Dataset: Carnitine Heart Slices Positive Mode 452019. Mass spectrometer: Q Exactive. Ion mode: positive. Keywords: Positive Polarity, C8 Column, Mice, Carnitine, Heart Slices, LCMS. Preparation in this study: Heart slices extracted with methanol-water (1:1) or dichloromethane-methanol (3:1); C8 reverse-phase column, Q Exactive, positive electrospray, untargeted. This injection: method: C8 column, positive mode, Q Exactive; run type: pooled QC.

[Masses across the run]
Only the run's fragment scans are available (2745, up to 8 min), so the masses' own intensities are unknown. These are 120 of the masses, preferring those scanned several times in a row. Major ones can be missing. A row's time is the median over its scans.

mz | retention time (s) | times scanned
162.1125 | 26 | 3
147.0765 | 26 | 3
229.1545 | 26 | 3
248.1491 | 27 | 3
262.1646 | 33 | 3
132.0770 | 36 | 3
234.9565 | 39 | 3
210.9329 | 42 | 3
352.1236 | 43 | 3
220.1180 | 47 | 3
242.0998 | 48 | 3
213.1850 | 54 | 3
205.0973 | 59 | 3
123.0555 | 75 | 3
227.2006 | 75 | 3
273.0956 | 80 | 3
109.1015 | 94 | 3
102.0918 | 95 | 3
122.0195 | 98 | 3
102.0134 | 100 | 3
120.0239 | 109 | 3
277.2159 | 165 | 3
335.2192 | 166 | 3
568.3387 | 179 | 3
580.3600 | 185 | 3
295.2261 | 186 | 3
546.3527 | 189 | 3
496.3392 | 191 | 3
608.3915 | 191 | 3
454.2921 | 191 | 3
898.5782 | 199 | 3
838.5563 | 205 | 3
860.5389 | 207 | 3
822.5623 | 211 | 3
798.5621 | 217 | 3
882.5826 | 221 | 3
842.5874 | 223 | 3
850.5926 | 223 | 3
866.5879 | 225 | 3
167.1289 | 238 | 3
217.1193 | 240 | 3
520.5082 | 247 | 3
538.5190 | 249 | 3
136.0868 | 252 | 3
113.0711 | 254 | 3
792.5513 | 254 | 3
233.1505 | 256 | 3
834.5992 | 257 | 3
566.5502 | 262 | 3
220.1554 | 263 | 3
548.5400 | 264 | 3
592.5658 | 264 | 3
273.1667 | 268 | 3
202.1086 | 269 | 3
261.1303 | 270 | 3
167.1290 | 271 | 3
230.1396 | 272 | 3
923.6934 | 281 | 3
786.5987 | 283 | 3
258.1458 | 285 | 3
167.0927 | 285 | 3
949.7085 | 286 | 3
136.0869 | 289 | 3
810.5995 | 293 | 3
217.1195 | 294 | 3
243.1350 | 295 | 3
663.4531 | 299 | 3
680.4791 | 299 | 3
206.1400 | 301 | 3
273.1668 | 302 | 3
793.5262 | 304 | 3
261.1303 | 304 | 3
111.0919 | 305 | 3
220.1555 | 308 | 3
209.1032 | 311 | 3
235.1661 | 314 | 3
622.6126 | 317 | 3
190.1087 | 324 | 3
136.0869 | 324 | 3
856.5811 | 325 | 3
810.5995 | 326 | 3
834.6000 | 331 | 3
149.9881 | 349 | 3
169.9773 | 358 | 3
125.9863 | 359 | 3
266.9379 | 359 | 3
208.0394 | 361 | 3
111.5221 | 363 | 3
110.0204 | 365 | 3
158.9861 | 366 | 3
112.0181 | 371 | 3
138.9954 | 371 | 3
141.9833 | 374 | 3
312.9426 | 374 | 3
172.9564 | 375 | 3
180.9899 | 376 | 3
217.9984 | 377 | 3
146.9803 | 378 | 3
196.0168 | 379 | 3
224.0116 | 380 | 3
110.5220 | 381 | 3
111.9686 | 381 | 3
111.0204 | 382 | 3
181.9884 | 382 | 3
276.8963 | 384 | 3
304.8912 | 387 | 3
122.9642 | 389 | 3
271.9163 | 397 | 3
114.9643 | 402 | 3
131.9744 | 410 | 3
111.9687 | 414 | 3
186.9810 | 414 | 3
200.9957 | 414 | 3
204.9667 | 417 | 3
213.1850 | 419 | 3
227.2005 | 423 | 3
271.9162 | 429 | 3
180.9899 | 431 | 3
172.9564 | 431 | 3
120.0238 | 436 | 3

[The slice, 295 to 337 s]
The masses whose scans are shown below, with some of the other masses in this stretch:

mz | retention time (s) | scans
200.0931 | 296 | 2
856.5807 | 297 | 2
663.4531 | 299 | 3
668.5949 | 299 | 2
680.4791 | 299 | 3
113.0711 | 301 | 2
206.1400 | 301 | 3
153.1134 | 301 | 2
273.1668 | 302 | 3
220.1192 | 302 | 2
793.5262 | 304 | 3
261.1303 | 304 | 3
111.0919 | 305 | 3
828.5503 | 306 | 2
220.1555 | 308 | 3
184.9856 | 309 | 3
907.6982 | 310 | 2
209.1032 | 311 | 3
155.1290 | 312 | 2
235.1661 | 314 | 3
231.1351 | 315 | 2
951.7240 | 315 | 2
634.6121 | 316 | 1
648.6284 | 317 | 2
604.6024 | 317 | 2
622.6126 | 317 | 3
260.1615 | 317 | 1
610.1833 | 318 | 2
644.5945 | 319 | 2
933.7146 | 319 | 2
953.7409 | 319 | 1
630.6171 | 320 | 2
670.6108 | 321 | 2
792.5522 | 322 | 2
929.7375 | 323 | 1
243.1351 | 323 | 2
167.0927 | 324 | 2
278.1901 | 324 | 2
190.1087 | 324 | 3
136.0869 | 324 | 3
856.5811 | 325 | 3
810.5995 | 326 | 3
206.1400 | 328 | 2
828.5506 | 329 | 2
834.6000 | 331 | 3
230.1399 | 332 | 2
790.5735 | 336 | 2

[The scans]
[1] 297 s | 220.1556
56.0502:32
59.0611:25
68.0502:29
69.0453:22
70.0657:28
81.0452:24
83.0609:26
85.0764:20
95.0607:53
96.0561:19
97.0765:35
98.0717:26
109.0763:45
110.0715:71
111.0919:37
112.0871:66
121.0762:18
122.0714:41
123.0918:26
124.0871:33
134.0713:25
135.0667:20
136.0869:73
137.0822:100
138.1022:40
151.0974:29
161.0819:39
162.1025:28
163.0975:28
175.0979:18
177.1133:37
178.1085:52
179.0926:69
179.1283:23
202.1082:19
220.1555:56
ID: Ion formula probably C11H18N5+.
Peak assignments:
56.0502 C3H6N+
59.0611 C2H7N2+
68.0502 C4H6N+
69.0453 C3H5N2+
70.0657 C4H8N+
81.0452 C4H5N2+
83.0609 C4H7N2+
85.0764 C4H9N2+
95.0607 C5H7N2+
96.0561 C4H6N3+
97.0765 C5H9N2+
98.0717 C4H8N3+
109.0763 C6H9N2+
110.0715 C5H8N3+
111.0919 C6H11N2+
112.0871 C5H10N3+
121.0762 C7H9N2+
122.0714 C6H8N3+
123.0918 C7H11N2+
124.0871 C6H10N3+
134.0713 C7H8N3+
135.0667 C6H7N4+
136.0869 C7H10N3+
137.0822 C6H9N4+
138.1022 C7H12N3+
151.0974 C7H11N4+
161.0819 C8H9N4+
162.1025 C9H12N3+
163.0975 C8H11N4+
175.0979 C9H11N4+
178.1085 C8H12N5+
220.1555 C11H18N5+ (precursor)

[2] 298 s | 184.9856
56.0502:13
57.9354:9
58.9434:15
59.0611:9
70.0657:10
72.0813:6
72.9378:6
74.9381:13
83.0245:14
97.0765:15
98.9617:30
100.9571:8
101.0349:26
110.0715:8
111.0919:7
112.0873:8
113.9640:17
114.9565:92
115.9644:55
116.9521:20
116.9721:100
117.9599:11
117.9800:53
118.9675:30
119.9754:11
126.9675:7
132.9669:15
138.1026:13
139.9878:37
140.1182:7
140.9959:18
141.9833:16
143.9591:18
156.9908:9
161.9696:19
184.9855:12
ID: Likely inorganic or metal-containing ion.

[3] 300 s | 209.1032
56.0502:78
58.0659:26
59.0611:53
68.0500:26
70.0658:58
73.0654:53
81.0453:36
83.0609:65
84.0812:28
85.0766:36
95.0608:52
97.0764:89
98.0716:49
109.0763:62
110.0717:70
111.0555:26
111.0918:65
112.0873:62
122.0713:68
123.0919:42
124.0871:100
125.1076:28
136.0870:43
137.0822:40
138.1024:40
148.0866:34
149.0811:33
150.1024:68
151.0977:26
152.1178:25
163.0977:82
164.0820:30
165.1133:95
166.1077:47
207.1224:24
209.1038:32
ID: Ion formula probably C9H13N4O2+. This scan alone may not settle the call.
Peak assignments:
56.0502 C3H6N+
58.0659 C3H8N+
59.0611 C2H7N2+
68.0500 C4H6N+
70.0658 C4H8N+
73.0654 C4H9O+
81.0453 C4H5N2+
83.0609 C4H7N2+
84.0812 C5H10N+
85.0766 C4H9N2+
95.0608 C5H7N2+
97.0764 C5H9N2+
98.0716 C4H8N3+
109.0763 C6H9N2+
110.0717 C5H8N3+
111.0555 C5H7N2O+
111.0918 C6H11N2+
112.0873 C5H10N3+
122.0713 C6H8N3+
123.0919 C7H11N2+
124.0871 C6H10N3+
125.1076 C7H13N2+
136.0870 C7H10N3+
137.0822 C6H9N4+
138.1024 C7H12N3+
148.0866 C8H10N3+
150.1024 C8H12N3+
151.0977 C7H11N4+
163.0977 C8H11N4+
164.0820 C8H10N3O+
165.1133 C8H13N4+
209.1038 C9H13N4O2+ (precursor)

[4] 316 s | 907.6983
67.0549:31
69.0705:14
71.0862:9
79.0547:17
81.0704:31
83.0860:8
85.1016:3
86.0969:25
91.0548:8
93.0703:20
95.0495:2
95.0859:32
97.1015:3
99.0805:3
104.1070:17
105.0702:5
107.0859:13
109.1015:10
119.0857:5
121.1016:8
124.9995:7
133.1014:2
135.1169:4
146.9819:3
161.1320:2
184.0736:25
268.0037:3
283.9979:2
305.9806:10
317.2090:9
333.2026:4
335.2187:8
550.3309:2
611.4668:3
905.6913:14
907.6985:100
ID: Low-mass fragments fit 135.1169 C10H15+, 133.1014 C10H13+, 121.1016 C9H13+, 119.0857 C9H11+, 109.1015 C8H13+, 107.0859 C8H11+, 105.0702 C8H9+, 104.1070 C5H14NO+, 99.0805 C6H11O+, 97.1015 C7H13+, 95.0859 C7H11+, 95.0495 C6H7O+, 93.0703 C7H9+, 91.0548 C7H7+, 86.0969 C5H12N+, 85.1016 C6H13+, 83.0860 C6H11+, 81.0704 C6H9+, 79.0547 C6H7+, 71.0862 C5H11+, 69.0705 C5H9+, 67.0549 C5H7+. Formula: undetermined. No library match.

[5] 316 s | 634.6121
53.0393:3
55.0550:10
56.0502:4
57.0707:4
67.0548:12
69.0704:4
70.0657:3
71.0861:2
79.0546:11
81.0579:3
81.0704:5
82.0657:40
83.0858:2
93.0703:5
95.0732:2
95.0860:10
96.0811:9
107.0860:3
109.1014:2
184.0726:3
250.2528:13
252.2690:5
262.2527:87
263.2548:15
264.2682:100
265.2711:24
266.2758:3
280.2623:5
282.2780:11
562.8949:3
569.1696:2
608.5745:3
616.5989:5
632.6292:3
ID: Cer 41:2;O2, C41H79NO3, [M+H]+; ceramide by its class-specific fragments.
Peak assignments:
55.0550 C4H7+
56.0502 C3H6N+
57.0707 C4H9+
67.0548 C5H7+
79.0546 C6H7+
81.0704 C6H9+
82.0657 C5H8N+
93.0703 C7H9+
95.0860 C7H11+
96.0811 C6H10N+
250.2528 C17H32N+
252.2690 C17H34N+
262.2527 C18H32N+
264.2682 C18H34N+

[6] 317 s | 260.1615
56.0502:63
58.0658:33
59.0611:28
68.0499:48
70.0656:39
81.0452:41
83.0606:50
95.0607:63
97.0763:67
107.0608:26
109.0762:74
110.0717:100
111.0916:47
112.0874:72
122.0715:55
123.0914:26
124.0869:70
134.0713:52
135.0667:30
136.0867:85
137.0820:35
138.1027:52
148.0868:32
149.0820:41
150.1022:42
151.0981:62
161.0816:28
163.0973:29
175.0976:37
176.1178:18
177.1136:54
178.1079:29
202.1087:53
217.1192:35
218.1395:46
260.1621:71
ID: Ion formula C12H18N7+; adduct and structure open. This ion alone may not settle the call.
Peak assignments:
56.0502 C3H6N+
58.0658 C3H8N+
59.0611 C2H7N2+
68.0499 C4H6N+
70.0656 C4H8N+
81.0452 C4H5N2+
83.0606 C4H7N2+
95.0607 C5H7N2+
97.0763 C5H9N2+
107.0608 C6H7N2+
109.0762 C6H9N2+
110.0717 C5H8N3+
111.0916 C6H11N2+
112.0874 C5H10N3+
122.0715 C6H8N3+
123.0914 C7H11N2+
124.0869 C6H10N3+
134.0713 C7H8N3+
135.0667 C6H7N4+
136.0867 C7H10N3+
137.0820 C6H9N4+
138.1027 C7H12N3+
148.0868 C8H10N3+
149.0820 C7H9N4+
150.1022 C8H12N3+
151.0981 C7H11N4+
161.0816 C8H9N4+
175.0976 C9H11N4+
176.1178 C10H14N3+
202.1087 C10H12N5+
260.1621 C12H18N7+ (precursor)

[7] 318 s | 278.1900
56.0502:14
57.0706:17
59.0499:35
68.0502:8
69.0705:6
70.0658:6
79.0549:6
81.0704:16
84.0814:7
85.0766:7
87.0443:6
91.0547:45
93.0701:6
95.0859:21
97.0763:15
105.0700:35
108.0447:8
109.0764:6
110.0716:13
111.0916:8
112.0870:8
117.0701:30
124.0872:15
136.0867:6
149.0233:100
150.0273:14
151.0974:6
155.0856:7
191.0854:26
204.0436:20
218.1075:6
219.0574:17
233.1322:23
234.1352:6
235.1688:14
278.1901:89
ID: Ion formula C20H24N+; adduct and structure open.

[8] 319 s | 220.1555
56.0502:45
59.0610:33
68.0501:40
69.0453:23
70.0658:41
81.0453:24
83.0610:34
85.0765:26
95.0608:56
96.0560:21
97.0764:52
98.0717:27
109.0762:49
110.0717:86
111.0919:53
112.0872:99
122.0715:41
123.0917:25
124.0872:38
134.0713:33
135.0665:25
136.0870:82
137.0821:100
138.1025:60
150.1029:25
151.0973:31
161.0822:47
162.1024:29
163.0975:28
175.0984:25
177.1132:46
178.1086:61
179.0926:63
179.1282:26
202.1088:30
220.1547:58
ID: Losses from the precursor: C3H6 to 178.1086, C2H7N to 175.0984, C3H9N to 161.0822. Ranked ion formulas (unconfirmed): C11H18N5+ 0.69. Under C11H18N5+: fragments: 178.1086 C8H12N5+, 175.0984 C9H11N4+, 163.0975 C8H11N4+, 162.1024 C9H12N3+, 161.0822 C8H9N4+, 151.0973 C7H11N4+, 150.1029 C8H12N3+, 138.1025 C7H12N3+, 137.0821 C6H9N4+, 136.0870 C7H10N3+, 135.0665 C6H7N4+, 134.0713 C7H8N3+, 124.0872 C6H10N3+, 123.0917 C7H11N2+, 122.0715 C6H8N3+, 112.0872 C5H10N3+, 111.0919 C6H11N2+, 110.0717 C5H8N3+, 109.0762 C6H9N2+, 98.0717 C4H8N3+, 97.0764 C5H9N2+, 96.0560 C4H6N3+, 95.0608 C5H7N2+, 85.0765 C4H9N2+, 83.0610 C4H7N2+, 81.0453 C4H5N2+, 70.0658 C4H8N+, 69.0453 C3H5N2+, 68.0501 C4H6N+, 59.0610 C2H7N2+, 56.0502 C3H6N+. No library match.

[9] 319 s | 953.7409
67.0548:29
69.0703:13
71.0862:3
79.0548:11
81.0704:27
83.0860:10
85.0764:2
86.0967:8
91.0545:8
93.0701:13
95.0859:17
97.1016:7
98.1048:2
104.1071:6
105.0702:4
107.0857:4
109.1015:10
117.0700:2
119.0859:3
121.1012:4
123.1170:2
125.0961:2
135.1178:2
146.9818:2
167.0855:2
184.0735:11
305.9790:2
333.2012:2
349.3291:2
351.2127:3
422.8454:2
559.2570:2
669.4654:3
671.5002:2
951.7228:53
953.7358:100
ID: Low-mass fragments fit 121.1012 C9H13+, 119.0859 C9H11+, 109.1015 C8H13+, 107.0857 C8H11+, 105.0702 C8H9+, 104.1071 C5H14NO+, 97.1016 C7H13+, 95.0859 C7H11+, 93.0701 C7H9+, 91.0545 C7H7+, 86.0967 C5H12N+, 83.0860 C6H11+, 81.0704 C6H9+, 79.0548 C6H7+, 71.0862 C5H11+, 69.0703 C5H9+, 67.0548 C5H7+. Formula: undetermined. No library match.

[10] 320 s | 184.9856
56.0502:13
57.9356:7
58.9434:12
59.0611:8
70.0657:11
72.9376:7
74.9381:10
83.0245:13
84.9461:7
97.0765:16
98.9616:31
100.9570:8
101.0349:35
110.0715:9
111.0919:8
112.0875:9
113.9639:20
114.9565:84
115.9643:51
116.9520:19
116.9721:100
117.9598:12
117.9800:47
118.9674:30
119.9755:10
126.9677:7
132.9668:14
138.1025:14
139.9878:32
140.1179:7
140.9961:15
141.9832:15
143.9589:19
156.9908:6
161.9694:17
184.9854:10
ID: Likely inorganic or metal-containing ion.

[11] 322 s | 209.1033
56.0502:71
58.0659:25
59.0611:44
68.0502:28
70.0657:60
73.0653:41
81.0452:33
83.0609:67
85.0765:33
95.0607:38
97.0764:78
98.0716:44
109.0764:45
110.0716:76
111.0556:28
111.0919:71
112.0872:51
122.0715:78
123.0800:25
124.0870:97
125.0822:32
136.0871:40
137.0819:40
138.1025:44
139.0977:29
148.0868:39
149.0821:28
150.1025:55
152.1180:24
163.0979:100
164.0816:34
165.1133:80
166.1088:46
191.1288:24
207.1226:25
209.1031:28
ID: Ion formula probably C9H13N4O2+.
Peak assignments:
56.0502 C3H6N+
58.0659 C3H8N+
59.0611 C2H7N2+
68.0502 C4H6N+
70.0657 C4H8N+
73.0653 C4H9O+
81.0452 C4H5N2+
83.0609 C4H7N2+
85.0765 C4H9N2+
95.0607 C5H7N2+
97.0764 C5H9N2+
98.0716 C4H8N3+
109.0764 C6H9N2+
110.0716 C5H8N3+
111.0556 C5H7N2O+
111.0919 C6H11N2+
112.0872 C5H10N3+
122.0715 C6H8N3+
124.0870 C6H10N3+
125.0822 C5H9N4+
136.0871 C7H10N3+
137.0819 C6H9N4+
138.1025 C7H12N3+
139.0977 C6H11N4+
148.0868 C8H10N3+
149.0821 C7H9N4+
150.1025 C8H12N3+
163.0979 C8H11N4+
164.0816 C8H10N3O+
165.1133 C8H13N4+
209.1031 C9H13N4O2+ (precursor)

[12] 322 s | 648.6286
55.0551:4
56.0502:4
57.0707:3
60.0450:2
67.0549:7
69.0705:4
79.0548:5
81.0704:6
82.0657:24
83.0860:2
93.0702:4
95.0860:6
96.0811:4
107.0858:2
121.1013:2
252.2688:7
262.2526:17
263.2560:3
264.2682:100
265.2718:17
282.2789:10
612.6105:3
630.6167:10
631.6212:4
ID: Lipid: Cer 18:1;O2/24:1 (C42H81NO3, [M+H]+).
Peak assignments:
56.0502 C3H6N+
67.0549 C5H7+
69.0705 C5H9+
79.0548 C6H7+
81.0704 C6H9+
82.0657 C5H8N+
95.0860 C7H11+
96.0811 C6H10N+
252.2688 C17H34N+
262.2526 C18H32N+
264.2682 C18H34N+
282.2789 C18H36NO+

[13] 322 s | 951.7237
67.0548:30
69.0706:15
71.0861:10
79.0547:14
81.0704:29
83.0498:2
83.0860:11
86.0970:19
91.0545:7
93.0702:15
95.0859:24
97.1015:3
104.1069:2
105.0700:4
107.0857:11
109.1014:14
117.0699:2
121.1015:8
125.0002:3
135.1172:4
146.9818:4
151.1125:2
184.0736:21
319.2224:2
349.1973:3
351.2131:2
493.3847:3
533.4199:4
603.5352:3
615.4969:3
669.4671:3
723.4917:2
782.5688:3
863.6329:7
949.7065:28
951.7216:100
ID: Low-mass fragments fit 151.1125 C10H15O+, 135.1172 C10H15+, 121.1015 C9H13+, 117.0699 C9H9+, 109.1014 C8H13+, 107.0857 C8H11+, 105.0700 C8H9+, 104.1069 C5H14NO+, 97.1015 C7H13+, 95.0859 C7H11+, 93.0702 C7H9+, 91.0545 C7H7+, 86.0970 C5H12N+, 83.0860 C6H11+, 83.0498 C5H7O+, 81.0704 C6H9+, 79.0547 C6H7+, 71.0861 C5H11+, 69.0706 C5H9+, 67.0548 C5H7+. Formula: undetermined. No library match.

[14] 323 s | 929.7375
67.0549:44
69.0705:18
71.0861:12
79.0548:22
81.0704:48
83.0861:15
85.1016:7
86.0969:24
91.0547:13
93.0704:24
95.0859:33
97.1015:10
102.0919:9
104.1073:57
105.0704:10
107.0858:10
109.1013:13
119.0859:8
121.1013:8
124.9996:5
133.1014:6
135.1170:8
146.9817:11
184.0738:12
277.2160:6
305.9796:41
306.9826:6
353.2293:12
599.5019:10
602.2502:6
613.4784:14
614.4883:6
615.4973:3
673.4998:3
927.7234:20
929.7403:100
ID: Low-mass fragments fit 135.1170 C10H15+, 133.1014 C10H13+, 121.1013 C9H13+, 119.0859 C9H11+, 109.1013 C8H13+, 107.0858 C8H11+, 105.0704 C8H9+, 104.1073 C5H14NO+, 102.0919 C5H12NO+, 97.1015 C7H13+, 95.0859 C7H11+, 93.0704 C7H9+, 91.0547 C7H7+, 86.0969 C5H12N+, 85.1016 C6H13+, 83.0861 C6H11+, 81.0704 C6H9+, 79.0548 C6H7+, 71.0861 C5H11+, 69.0705 C5H9+, 67.0549 C5H7+. Formula: undetermined. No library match.

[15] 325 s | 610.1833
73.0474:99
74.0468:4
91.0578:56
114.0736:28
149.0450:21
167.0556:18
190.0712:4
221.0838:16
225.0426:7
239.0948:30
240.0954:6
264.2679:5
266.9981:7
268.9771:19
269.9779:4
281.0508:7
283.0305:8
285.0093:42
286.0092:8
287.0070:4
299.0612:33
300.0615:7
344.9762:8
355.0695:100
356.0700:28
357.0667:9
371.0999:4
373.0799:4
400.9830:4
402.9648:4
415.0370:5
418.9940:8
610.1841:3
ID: Likely siloxane background ion.

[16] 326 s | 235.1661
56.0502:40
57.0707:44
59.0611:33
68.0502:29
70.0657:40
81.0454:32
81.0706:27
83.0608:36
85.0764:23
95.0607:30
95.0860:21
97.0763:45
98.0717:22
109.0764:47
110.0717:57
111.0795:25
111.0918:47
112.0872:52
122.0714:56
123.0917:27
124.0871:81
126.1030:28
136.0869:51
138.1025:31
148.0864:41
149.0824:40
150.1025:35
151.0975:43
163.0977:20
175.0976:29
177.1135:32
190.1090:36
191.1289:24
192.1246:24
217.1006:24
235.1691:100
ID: Losses from the precursor: C2H7N to 190.1090. Low-mass fragments fit 150.1025 C8H12N3+, 149.0824 C7H9N4+, 138.1025 C7H12N3+, 136.0869 C7H10N3+, 126.1030 C6H12N3+, 124.0871 C6H10N3+, 122.0714 C6H8N3+, 112.0872 C5H10N3+, 110.0717 C5H8N3+, 98.0717 C4H8N3+, 95.0860 C7H11+, 85.0764 C4H9N2+, 81.0706 C6H9+, 70.0657 C4H8N+, 59.0611 C2H7N2+, 57.0707 C4H9+, 56.0502 C3H6N+. Ranked ion formulas (unconfirmed): C11H19N6+ 0.36. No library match.

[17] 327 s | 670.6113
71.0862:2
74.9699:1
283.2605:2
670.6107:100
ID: Comes out with scan 12, and the two masses fit one molecule, C42H81NO3, as [M+H]+ there and [M+Na]+ here. That would make the ion C42H81NNaO3+.

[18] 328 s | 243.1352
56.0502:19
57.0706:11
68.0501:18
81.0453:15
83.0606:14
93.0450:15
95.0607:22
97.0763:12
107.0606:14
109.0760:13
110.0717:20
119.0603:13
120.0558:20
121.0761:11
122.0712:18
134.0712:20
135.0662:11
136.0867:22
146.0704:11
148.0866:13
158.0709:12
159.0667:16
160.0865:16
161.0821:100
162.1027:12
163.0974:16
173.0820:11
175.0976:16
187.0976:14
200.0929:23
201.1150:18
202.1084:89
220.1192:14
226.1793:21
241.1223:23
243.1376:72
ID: Low-mass fragments fit 162.1027 C9H12N3+, 136.0867 C7H10N3+, 134.0712 C7H8N3+, 122.0712 C6H8N3+, 121.0761 C7H9N2+, 120.0558 C6H6N3+, 110.0717 C5H8N3+, 109.0760 C6H9N2+, 107.0606 C6H7N2+, 97.0763 C5H9N2+, 95.0607 C5H7N2+, 93.0450 C5H5N2+, 83.0606 C4H7N2+, 81.0453 C4H5N2+, 68.0501 C4H6N+, 57.0706 C4H9+, 56.0502 C3H6N+. Ranked ion formulas (unconfirmed): C12H15N6+ 0.36. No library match.

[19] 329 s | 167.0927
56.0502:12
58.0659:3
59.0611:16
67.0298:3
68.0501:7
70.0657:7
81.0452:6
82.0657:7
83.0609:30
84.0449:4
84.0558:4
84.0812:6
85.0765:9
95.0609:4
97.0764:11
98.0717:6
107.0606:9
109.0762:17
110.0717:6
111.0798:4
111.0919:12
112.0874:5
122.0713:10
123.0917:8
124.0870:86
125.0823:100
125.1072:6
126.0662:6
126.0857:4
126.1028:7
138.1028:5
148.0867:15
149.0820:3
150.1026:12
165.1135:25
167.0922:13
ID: C7H11N4O+; most likely C7H10N4O as [M+H]+. No structure assigned. Class: Organonitrogen compounds.
Chance of each structure for C7H10N4O [M+H]+:
CC(=O)Nc1nc(C)nc(C)n1 (in silico): 6%
CC(=O)Nc1nnc(C)c(C)n1 (in silico): 5%
N-[6-(methylamino)pyrimidin-4-yl]acetamide, CNc1cc(NC(C)=O)ncn1: 4%
something else: 85%
Peak assignments:
56.0502 C3H6N+
59.0611 C2H7N2+
68.0501 C4H6N+
70.0657 C4H8N+
81.0452 C4H5N2+
82.0657 C5H8N+
83.0609 C4H7N2+
84.0449 C4H6NO+
84.0558 C3H6N3+
84.0812 C5H10N+
85.0765 C4H9N2+
97.0764 C5H9N2+
98.0717 C4H8N3+
107.0606 C6H7N2+
109.0762 C6H9N2+
110.0717 C5H8N3+
111.0919 C6H11N2+
112.0874 C5H10N3+
122.0713 C6H8N3+
124.0870 C6H10N3+
125.0823 C5H9N4+
126.0662 C5H8N3O+
167.0922 C7H11N4O+ (precursor)

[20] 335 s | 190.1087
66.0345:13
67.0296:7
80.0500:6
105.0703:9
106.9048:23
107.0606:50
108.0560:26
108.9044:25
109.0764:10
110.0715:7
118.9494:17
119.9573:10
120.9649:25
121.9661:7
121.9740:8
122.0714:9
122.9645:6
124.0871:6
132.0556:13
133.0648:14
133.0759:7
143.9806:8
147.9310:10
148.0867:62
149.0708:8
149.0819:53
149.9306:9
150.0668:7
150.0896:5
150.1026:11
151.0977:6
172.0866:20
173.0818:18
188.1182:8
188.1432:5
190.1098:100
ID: Ion formula probably C9H12N5+.
Peak assignments:
66.0345 C4H4N+
67.0296 C3H3N2+
80.0500 C5H6N+
107.0606 C6H7N2+
108.0560 C5H6N3+
109.0764 C6H9N2+
110.0715 C5H8N3+
122.0714 C6H8N3+
124.0871 C6H10N3+
132.0556 C7H6N3+
133.0648 C7H7N3+•
133.0759 C8H9N2+
148.0867 C8H10N3+
149.0708 C6H7N5+•
149.0819 C7H9N4+
150.1026 C8H12N3+
151.0977 C7H11N4+
173.0818 C9H9N4+
190.1098 C9H12N5+ (precursor)

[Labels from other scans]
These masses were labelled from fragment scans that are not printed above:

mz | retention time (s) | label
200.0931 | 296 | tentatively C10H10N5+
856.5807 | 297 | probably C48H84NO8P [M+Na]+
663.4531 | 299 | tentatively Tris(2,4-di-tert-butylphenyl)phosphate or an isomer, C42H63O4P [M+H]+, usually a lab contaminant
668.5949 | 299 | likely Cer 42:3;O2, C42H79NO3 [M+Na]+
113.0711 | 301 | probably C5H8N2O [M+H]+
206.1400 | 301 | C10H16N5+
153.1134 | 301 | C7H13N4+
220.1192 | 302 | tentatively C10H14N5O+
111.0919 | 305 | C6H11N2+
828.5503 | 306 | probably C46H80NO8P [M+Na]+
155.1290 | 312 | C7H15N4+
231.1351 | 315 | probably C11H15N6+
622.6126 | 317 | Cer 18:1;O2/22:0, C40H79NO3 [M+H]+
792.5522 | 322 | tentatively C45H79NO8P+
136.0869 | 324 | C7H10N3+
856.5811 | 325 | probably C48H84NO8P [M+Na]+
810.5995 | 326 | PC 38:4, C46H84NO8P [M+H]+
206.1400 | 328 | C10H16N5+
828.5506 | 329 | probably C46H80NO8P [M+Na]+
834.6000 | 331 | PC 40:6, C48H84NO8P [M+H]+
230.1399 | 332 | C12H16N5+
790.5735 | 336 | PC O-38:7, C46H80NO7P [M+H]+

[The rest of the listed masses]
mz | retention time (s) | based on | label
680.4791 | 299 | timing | probably [M+NH4]+ of the molecule that gives 663.4531 (tentatively Tris(2,4-di-tert-butylphenyl)phosphate or an isomer), usually a lab contaminant
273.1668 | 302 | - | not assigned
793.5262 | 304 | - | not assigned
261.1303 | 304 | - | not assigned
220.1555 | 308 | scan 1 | tentatively C11H18N5+
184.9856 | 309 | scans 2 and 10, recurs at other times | probably an inorganic or metal-containing ion (perhaps background, or a peak's tail)
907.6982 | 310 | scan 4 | not assigned
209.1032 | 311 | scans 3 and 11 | tentatively C9H13N4O2+
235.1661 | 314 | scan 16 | not assigned
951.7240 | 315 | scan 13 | not assigned
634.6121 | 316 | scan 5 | Cer 41:2;O2, C41H79NO3 [M+H]+
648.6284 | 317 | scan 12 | Cer 18:1;O2/24:1, C42H81NO3 [M+H]+
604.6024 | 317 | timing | probably [M+H-H2O]+ of the molecule that gives 622.6126 (Cer 18:1;O2/22:0)
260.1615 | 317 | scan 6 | probably C12H18N7+
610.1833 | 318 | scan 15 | probably a siloxane background ion
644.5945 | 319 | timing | probably [M+Na]+ of the molecule that gives 622.6126 (Cer 18:1;O2/22:0)
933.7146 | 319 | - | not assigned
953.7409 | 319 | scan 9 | not assigned
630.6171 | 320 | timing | probably [M+H-H2O]+ of the molecule that gives 648.6284 (Cer 18:1;O2/24:1)
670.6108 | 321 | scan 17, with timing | probably [M+Na]+ of the molecule that gives 648.6284 (Cer 18:1;O2/24:1)
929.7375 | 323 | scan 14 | not assigned
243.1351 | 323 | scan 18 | not assigned
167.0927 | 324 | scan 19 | probably C7H10N4O [M+H]+
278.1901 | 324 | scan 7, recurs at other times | probably C20H24N+ (perhaps background, or a peak's tail)
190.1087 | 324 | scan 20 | tentatively C9H12N5+

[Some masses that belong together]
- At 299 s, 2 masses probably come from one molecule, tentatively Tris(2,4-di-tert-butylphenyl)phosphate or an isomer (C42H63O4P), usually a lab contaminant: 663.4531 [M+H]+ and 680.4791 [M+NH4]+.
- At 317 s, 3 masses probably come from one molecule, Cer 18:1;O2/24:1 (C42H81NO3): 648.6284 [M+H]+, 670.6108 [M+Na]+ and 630.6171 [M+H-H2O]+.
- At 317 s, 3 masses probably come from one molecule, Cer 18:1;O2/22:0 (C40H79NO3): 622.6126 [M+H]+, 644.5945 [M+Na]+ and 604.6024 [M+H-H2O]+.